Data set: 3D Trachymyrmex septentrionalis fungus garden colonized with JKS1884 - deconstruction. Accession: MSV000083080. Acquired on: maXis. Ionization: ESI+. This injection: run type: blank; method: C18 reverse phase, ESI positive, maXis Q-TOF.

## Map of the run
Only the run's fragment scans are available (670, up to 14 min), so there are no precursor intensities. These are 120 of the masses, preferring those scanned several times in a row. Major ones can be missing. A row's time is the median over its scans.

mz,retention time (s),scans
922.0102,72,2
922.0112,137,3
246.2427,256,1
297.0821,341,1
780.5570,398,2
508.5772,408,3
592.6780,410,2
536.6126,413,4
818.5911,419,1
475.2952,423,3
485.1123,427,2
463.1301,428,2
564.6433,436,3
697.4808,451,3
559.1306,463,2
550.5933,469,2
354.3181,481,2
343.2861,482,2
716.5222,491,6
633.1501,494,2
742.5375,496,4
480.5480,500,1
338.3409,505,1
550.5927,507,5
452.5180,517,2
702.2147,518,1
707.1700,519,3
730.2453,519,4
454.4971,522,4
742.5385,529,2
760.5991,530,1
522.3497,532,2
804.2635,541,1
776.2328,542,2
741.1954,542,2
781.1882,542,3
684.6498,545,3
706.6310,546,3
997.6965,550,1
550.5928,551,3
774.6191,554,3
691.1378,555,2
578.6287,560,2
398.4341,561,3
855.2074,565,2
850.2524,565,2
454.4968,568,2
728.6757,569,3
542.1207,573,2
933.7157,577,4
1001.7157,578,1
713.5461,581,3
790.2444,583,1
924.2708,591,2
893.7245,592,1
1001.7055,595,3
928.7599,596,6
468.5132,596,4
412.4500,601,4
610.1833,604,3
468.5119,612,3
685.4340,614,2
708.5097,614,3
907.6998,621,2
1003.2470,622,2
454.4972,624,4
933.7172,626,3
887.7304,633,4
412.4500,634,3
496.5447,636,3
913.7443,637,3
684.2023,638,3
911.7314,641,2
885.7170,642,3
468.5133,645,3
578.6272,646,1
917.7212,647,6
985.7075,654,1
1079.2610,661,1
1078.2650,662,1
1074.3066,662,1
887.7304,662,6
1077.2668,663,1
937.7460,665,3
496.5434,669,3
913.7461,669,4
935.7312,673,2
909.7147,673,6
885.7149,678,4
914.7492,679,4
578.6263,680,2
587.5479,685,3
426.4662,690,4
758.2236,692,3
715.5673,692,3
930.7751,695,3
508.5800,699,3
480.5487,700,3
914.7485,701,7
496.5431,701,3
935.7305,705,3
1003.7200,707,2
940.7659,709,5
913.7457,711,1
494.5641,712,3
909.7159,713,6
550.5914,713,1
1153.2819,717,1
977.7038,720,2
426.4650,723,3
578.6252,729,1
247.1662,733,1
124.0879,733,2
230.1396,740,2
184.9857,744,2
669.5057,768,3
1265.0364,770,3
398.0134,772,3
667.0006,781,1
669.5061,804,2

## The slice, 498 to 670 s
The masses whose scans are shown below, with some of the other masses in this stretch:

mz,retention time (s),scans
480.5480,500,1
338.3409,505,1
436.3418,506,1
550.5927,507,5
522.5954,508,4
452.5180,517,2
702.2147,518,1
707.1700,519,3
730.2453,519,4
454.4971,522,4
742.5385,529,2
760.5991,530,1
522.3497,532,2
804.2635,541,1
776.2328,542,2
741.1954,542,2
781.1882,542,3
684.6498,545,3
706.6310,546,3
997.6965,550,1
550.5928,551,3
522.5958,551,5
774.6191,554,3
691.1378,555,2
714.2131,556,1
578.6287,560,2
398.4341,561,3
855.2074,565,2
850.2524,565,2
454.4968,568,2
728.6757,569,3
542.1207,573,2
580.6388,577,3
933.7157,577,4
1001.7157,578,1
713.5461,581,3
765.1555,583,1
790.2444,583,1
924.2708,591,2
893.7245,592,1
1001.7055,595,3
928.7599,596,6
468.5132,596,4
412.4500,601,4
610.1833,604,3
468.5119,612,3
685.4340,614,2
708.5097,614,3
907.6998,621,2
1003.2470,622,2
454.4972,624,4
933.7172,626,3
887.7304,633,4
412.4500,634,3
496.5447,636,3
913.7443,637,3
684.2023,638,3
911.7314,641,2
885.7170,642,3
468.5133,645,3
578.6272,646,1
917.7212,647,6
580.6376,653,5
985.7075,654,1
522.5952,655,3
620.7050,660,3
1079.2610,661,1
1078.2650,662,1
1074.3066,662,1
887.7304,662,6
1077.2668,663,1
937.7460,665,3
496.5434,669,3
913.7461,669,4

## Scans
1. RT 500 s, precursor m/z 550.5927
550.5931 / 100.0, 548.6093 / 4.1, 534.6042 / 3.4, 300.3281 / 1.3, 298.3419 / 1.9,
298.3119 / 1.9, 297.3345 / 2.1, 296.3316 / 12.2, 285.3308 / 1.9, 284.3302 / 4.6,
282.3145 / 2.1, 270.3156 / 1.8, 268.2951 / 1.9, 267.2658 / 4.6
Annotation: Tentative composition C37H76NO+. This scan alone may not settle the call.
Peak formulas, by exact mass:
  270.3156: C18H40N+
  282.3145: C19H40N+
  284.3302: C19H42N+
  296.3316: C20H42N+
  298.3119: C19H40NO+
  300.3281: C19H42NO+
  550.5931: precursor

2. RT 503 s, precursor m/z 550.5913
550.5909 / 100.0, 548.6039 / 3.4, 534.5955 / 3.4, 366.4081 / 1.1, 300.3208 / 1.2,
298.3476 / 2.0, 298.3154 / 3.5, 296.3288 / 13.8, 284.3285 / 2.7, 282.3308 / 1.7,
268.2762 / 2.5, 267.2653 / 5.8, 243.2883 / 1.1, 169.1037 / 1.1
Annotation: Tentative composition C37H76NO+. This scan alone may not settle the call.

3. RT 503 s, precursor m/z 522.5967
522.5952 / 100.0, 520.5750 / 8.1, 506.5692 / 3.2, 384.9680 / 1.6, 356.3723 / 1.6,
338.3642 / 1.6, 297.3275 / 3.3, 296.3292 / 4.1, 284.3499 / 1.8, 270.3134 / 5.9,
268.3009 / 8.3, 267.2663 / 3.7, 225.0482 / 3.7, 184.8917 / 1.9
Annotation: Tentative composition C36H76N+.

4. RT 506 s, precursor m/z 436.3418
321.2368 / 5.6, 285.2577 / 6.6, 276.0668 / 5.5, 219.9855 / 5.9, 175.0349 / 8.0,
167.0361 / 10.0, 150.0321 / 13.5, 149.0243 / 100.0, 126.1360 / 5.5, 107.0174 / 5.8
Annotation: Likely formula C26H42O4 ([M+NH4]+, ion C26H46NO4+). Likely class: Benzene and substituted derivatives.
Candidates for C26H42O4 [M+NH4]+, with the chance of each:
  Dinonyl phthalate, CCCCCCCCCOC(=O)c1ccccc1C(=O)OCCCCCCCCC: 0.10
  dinonan-2-yl benzene-1,3-dicarboxylate, CCCCCCCC(C)OC(=O)c1cccc(C(=O)OC(C)CCCCCCC)c1: 0.03
  Di(2,6-dimethyl-4-heptyl) phthalate, CC(C)CC(CC(C)C)OC(=O)c1ccccc1C(=O)OC(CC(C)C)CC(C)C: 0.03
  none of these: 0.84
Peak formulas, by exact mass:
  149.0243: C8H5O3+
  150.0321: C8H6O3+•
  285.2577: C21H33+ loss of C5H13NO4

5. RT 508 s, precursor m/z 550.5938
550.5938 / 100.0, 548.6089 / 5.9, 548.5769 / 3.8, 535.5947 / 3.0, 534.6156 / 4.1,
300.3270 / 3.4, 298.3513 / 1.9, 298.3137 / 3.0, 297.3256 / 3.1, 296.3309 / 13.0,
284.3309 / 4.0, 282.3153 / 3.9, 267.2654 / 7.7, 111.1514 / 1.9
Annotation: Tentative composition C37H76NO+. This scan alone may not settle the call.

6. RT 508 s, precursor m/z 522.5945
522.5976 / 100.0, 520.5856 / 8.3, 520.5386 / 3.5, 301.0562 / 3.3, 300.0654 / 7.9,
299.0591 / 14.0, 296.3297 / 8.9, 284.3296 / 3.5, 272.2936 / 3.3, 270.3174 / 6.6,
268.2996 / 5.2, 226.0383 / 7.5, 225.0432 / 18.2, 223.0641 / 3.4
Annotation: Tentative composition C36H76N+. This scan alone may not settle the call.

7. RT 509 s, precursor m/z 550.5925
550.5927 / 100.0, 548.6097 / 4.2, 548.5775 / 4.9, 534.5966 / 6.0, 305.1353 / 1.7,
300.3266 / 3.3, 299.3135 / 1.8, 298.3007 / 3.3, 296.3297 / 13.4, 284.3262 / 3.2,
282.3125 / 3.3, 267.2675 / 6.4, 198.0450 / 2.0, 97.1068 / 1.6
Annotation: Tentative composition C37H76NO+. This scan alone may not settle the call.

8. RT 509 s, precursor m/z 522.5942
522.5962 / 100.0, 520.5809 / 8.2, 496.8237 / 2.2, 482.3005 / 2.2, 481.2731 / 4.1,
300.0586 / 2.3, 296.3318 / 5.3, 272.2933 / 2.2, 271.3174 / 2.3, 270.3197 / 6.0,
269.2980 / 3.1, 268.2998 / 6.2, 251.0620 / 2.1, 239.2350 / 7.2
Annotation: Tentative composition C36H76N+. This scan alone may not settle the call.

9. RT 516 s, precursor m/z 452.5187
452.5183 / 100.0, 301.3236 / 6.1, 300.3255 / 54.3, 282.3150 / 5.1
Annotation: Tentative composition C31H66N+.

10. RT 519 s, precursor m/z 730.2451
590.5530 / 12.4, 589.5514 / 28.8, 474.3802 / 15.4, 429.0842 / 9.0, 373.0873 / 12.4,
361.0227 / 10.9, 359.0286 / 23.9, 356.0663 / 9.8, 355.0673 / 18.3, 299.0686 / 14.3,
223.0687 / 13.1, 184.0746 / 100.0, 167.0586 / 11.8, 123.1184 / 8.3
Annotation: No confident match or formula.

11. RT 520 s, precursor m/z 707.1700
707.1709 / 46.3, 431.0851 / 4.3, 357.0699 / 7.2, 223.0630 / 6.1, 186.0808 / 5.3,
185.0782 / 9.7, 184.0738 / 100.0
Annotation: Tentative formulas, best first: C34H31N2O15+ 0.08.

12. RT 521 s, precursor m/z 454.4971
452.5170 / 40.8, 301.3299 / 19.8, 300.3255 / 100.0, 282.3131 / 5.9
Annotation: Tentative composition C30H64NO+.
Peak formulas, by exact mass:
  300.3255: C19H42NO+ loss of C11H22

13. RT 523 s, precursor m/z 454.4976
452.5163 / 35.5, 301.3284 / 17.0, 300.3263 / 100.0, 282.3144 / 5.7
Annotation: Tentative composition C30H64NO+.
Peak formulas, by exact mass:
  282.3144: C19H40N+ loss of C11H24O
  300.3263: C19H42NO+ loss of C11H22

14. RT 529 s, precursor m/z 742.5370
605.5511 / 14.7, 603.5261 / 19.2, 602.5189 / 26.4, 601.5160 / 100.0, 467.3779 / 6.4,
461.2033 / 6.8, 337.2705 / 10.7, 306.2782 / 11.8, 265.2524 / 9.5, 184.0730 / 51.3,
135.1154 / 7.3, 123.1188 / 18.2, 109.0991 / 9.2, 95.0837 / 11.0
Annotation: The ion is C41H77NO8P+.

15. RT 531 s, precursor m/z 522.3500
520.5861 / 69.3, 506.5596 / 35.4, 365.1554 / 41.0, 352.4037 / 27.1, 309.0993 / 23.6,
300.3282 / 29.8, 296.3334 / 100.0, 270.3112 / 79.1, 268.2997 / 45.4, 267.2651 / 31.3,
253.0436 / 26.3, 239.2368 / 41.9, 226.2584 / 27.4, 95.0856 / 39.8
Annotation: Low-mass fragments fit 95.0856 C7H11+.

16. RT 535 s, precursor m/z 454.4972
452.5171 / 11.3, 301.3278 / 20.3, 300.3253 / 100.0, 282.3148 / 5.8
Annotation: Tentative composition C30H64NO+.
Peak formulas, by exact mass:
  282.3148: C19H40N+ loss of C11H24O
  300.3253: C19H42NO+ loss of C11H22

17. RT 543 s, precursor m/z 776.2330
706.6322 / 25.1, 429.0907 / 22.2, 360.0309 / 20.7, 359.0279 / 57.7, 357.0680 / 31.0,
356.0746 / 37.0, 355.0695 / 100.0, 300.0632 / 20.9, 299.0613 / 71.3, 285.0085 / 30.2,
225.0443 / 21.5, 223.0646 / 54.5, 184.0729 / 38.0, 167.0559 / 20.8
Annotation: Likely siloxane background ion.

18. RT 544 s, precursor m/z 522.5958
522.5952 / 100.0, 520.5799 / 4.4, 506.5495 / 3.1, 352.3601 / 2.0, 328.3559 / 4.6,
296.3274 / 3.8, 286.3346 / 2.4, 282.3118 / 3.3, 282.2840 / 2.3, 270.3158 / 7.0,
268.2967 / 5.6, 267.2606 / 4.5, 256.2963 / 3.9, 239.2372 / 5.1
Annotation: The ion is C36H76N+.

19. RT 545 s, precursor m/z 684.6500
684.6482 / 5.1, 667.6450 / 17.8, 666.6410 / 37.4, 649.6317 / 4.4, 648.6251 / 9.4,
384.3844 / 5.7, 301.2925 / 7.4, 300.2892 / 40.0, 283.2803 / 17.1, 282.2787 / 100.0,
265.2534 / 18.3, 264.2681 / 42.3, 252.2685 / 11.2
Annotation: A weak lead: Cer 42:0;O4, C42H85NO5, [M+H]+.
Peak formulas, by exact mass:
  252.2685: C17H34N+
  264.2681: C18H34N+
  265.2534: C18H33O+
  282.2787: C18H36NO+
  300.2892: C18H38NO2+
  384.3844: C24H50NO2+
  666.6410: C42H84NO4+ loss of H2O
  684.6482: precursor

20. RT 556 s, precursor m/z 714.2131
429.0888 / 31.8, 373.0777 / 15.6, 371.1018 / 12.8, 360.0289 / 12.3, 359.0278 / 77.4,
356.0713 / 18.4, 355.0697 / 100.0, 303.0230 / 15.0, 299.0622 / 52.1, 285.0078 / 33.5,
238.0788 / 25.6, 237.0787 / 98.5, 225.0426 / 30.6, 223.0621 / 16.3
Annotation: Likely siloxane background ion.

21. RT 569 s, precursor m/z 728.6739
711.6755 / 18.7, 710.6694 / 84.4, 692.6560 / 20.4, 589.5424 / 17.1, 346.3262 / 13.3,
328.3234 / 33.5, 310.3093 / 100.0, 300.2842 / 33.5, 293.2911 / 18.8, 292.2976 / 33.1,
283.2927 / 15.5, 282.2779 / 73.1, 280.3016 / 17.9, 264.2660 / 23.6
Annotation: A weak lead: Cer 44:0;O5, C44H89NO6, [M+H]+. This scan alone may not settle the call.
Peak formulas, by exact mass:
  280.3016: C19H38N+
  310.3093: C20H40NO+
  328.3234: C20H42NO2+
  589.5424: C35H73O6+ loss of C9H17N
  692.6560: C44H86NO4+ loss of 2 H2O
  710.6694: C44H88NO5+ loss of H2O

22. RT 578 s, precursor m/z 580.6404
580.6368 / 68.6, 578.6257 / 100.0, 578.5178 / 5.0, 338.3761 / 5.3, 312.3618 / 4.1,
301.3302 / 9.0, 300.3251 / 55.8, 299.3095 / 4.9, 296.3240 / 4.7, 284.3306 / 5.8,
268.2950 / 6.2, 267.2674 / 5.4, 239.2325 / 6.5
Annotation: Tentative formulas, best first: C39H82NO+ 0.36.

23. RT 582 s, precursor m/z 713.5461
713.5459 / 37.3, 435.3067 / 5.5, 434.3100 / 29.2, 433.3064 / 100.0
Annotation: Tentative composition C46H74NaO4+. Likely class: Steroids and steroid derivatives.
Peak formulas, by exact mass:
  433.3064: C28H42NaO2+
  713.5459: precursor

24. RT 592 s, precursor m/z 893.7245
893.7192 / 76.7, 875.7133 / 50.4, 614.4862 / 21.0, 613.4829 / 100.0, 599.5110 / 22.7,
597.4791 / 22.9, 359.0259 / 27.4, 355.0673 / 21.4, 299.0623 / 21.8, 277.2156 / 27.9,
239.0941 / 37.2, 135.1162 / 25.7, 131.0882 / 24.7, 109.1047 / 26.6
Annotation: Low-mass fragments fit 135.1162 C10H15+.

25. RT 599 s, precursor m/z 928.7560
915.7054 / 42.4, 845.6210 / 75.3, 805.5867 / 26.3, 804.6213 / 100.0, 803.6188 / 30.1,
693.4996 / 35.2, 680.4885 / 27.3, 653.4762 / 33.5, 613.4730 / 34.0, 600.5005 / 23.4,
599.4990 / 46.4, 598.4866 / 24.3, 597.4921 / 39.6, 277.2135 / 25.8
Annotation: No annotation.

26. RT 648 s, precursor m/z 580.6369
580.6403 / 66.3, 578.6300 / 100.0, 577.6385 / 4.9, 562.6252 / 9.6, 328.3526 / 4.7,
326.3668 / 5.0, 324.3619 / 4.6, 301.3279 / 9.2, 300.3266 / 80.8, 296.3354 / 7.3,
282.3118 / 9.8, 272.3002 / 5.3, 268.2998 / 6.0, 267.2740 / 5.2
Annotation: Tentative composition C39H82NO+. This scan alone may not settle the call.

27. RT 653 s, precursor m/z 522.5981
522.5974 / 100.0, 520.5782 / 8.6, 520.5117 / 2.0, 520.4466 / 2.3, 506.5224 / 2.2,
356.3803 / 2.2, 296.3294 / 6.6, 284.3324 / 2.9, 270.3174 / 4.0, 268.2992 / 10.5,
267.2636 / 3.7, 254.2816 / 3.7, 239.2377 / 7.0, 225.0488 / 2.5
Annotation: Tentative composition C36H76N+.

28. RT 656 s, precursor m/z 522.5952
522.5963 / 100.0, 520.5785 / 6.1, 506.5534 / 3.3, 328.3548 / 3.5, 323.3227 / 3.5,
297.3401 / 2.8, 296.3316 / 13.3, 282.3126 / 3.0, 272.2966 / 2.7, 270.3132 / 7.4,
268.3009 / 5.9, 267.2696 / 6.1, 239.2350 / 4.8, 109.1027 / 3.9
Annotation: Tentative composition C36H76N+.

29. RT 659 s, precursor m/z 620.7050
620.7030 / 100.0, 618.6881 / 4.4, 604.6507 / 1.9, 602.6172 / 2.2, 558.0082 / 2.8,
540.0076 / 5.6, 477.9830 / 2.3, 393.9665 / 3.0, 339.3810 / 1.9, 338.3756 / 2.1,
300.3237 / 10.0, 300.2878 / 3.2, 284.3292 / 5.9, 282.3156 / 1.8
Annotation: Likely inorganic or metal-containing ion. This scan alone may not settle the call.

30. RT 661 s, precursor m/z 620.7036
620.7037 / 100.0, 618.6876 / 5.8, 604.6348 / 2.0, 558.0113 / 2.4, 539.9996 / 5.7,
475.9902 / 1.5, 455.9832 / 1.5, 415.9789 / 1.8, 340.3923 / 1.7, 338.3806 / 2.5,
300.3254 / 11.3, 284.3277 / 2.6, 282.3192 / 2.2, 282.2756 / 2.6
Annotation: Likely inorganic or metal-containing ion. This scan alone may not settle the call.

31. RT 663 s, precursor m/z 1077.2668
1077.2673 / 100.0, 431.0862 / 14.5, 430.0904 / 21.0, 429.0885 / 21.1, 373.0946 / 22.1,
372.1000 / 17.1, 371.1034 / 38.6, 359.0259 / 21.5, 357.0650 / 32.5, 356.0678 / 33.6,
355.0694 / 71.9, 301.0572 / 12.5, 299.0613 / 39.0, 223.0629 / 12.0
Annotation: Likely siloxane background ion.

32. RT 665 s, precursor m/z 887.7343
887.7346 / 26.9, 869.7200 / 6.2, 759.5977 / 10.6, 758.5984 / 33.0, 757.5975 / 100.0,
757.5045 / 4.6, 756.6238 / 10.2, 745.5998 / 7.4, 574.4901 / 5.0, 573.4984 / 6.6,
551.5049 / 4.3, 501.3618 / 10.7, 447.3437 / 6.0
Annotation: Tentative composition C53H100NaO8+.
Peak formulas, by exact mass:
  447.3437: C26H48NaO4+
  745.5998: C44H82NaO7+ loss of C9H18O
  756.6238: C46H85NaO6+•
  757.5975: C45H82NaO7+ loss of C8H18O
  869.7200: C53H98NaO7+ loss of H2O
  887.7346: precursor

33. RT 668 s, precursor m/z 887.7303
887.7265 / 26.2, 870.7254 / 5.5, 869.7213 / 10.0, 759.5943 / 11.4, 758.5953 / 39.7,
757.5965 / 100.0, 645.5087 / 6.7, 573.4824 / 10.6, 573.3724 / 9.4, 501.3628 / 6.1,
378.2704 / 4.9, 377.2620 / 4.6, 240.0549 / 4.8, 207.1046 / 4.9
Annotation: Tentative composition C53H100NaO8+.
Peak formulas, by exact mass:
  645.5087: C38H70NaO6+
  757.5965: C45H82NaO7+ loss of C8H18O
  869.7213: C53H98NaO7+ loss of H2O
  887.7265: precursor

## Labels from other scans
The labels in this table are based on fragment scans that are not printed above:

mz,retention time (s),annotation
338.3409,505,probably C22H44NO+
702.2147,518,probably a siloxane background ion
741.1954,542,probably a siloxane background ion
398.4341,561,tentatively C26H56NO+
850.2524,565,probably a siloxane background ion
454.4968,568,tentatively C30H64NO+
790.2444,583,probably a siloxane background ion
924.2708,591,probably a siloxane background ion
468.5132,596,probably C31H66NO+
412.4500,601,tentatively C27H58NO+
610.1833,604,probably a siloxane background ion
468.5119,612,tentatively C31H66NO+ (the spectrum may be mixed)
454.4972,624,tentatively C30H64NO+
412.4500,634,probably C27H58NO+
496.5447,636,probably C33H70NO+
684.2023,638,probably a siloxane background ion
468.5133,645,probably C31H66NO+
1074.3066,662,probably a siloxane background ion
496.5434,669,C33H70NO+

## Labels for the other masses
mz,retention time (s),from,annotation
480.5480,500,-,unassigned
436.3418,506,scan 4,probably C26H42O4 [M+NH4]+
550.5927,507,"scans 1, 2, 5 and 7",tentatively C37H76NO+
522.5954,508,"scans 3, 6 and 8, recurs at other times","tentatively C36H76N+ (perhaps background, or a peak's tail)"
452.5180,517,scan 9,tentatively C31H66N+
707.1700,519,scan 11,unassigned
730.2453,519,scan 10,unassigned
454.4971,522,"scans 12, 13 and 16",tentatively C30H64NO+
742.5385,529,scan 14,probably C41H77NO8P+
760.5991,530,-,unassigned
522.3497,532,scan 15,unassigned
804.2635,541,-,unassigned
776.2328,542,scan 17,probably a siloxane background ion
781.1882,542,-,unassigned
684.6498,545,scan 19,"tentatively Cer 42:0;O4, C42H85NO5 [M+H]+"
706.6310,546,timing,probably [M+Na]+ of the molecule that gives 684.6498 (tentatively Cer 42:0;O4)
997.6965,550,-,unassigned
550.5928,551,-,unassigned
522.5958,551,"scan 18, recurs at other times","probably C36H76N+ (perhaps background, or a peak's tail)"
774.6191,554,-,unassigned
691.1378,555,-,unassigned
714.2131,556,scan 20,probably a siloxane background ion
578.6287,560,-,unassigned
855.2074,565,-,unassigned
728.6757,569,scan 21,"tentatively Cer 44:0;O5, C44H89NO6 [M+H]+"
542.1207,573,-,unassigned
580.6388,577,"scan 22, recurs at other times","unassigned (perhaps background, or a peak's tail)"
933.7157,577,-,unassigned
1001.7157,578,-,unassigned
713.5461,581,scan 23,tentatively C46H74NaO4+
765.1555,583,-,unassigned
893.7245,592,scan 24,unassigned
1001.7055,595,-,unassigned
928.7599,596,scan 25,unassigned
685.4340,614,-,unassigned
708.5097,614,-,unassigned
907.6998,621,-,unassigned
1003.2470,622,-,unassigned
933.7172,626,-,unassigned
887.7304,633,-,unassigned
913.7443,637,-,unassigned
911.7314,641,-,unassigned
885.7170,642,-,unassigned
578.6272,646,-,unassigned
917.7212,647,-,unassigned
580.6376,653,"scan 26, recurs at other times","tentatively C39H82NO+ (perhaps background, or a peak's tail)"
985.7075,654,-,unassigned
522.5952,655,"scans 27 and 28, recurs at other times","tentatively C36H76N+ (perhaps background, or a peak's tail)"
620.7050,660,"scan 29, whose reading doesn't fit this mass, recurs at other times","unassigned (perhaps background, or a peak's tail)"
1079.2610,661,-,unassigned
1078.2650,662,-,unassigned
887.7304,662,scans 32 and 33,tentatively C53H100NaO8+
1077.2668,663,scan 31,probably a siloxane background ion
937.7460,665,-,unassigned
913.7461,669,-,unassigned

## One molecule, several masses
- At 545 s, 2 masses probably come from one molecule, tentatively Cer 42:0;O4 (C42H85NO5): 684.6498 [M+H]+ and 706.6310 [M+Na]+.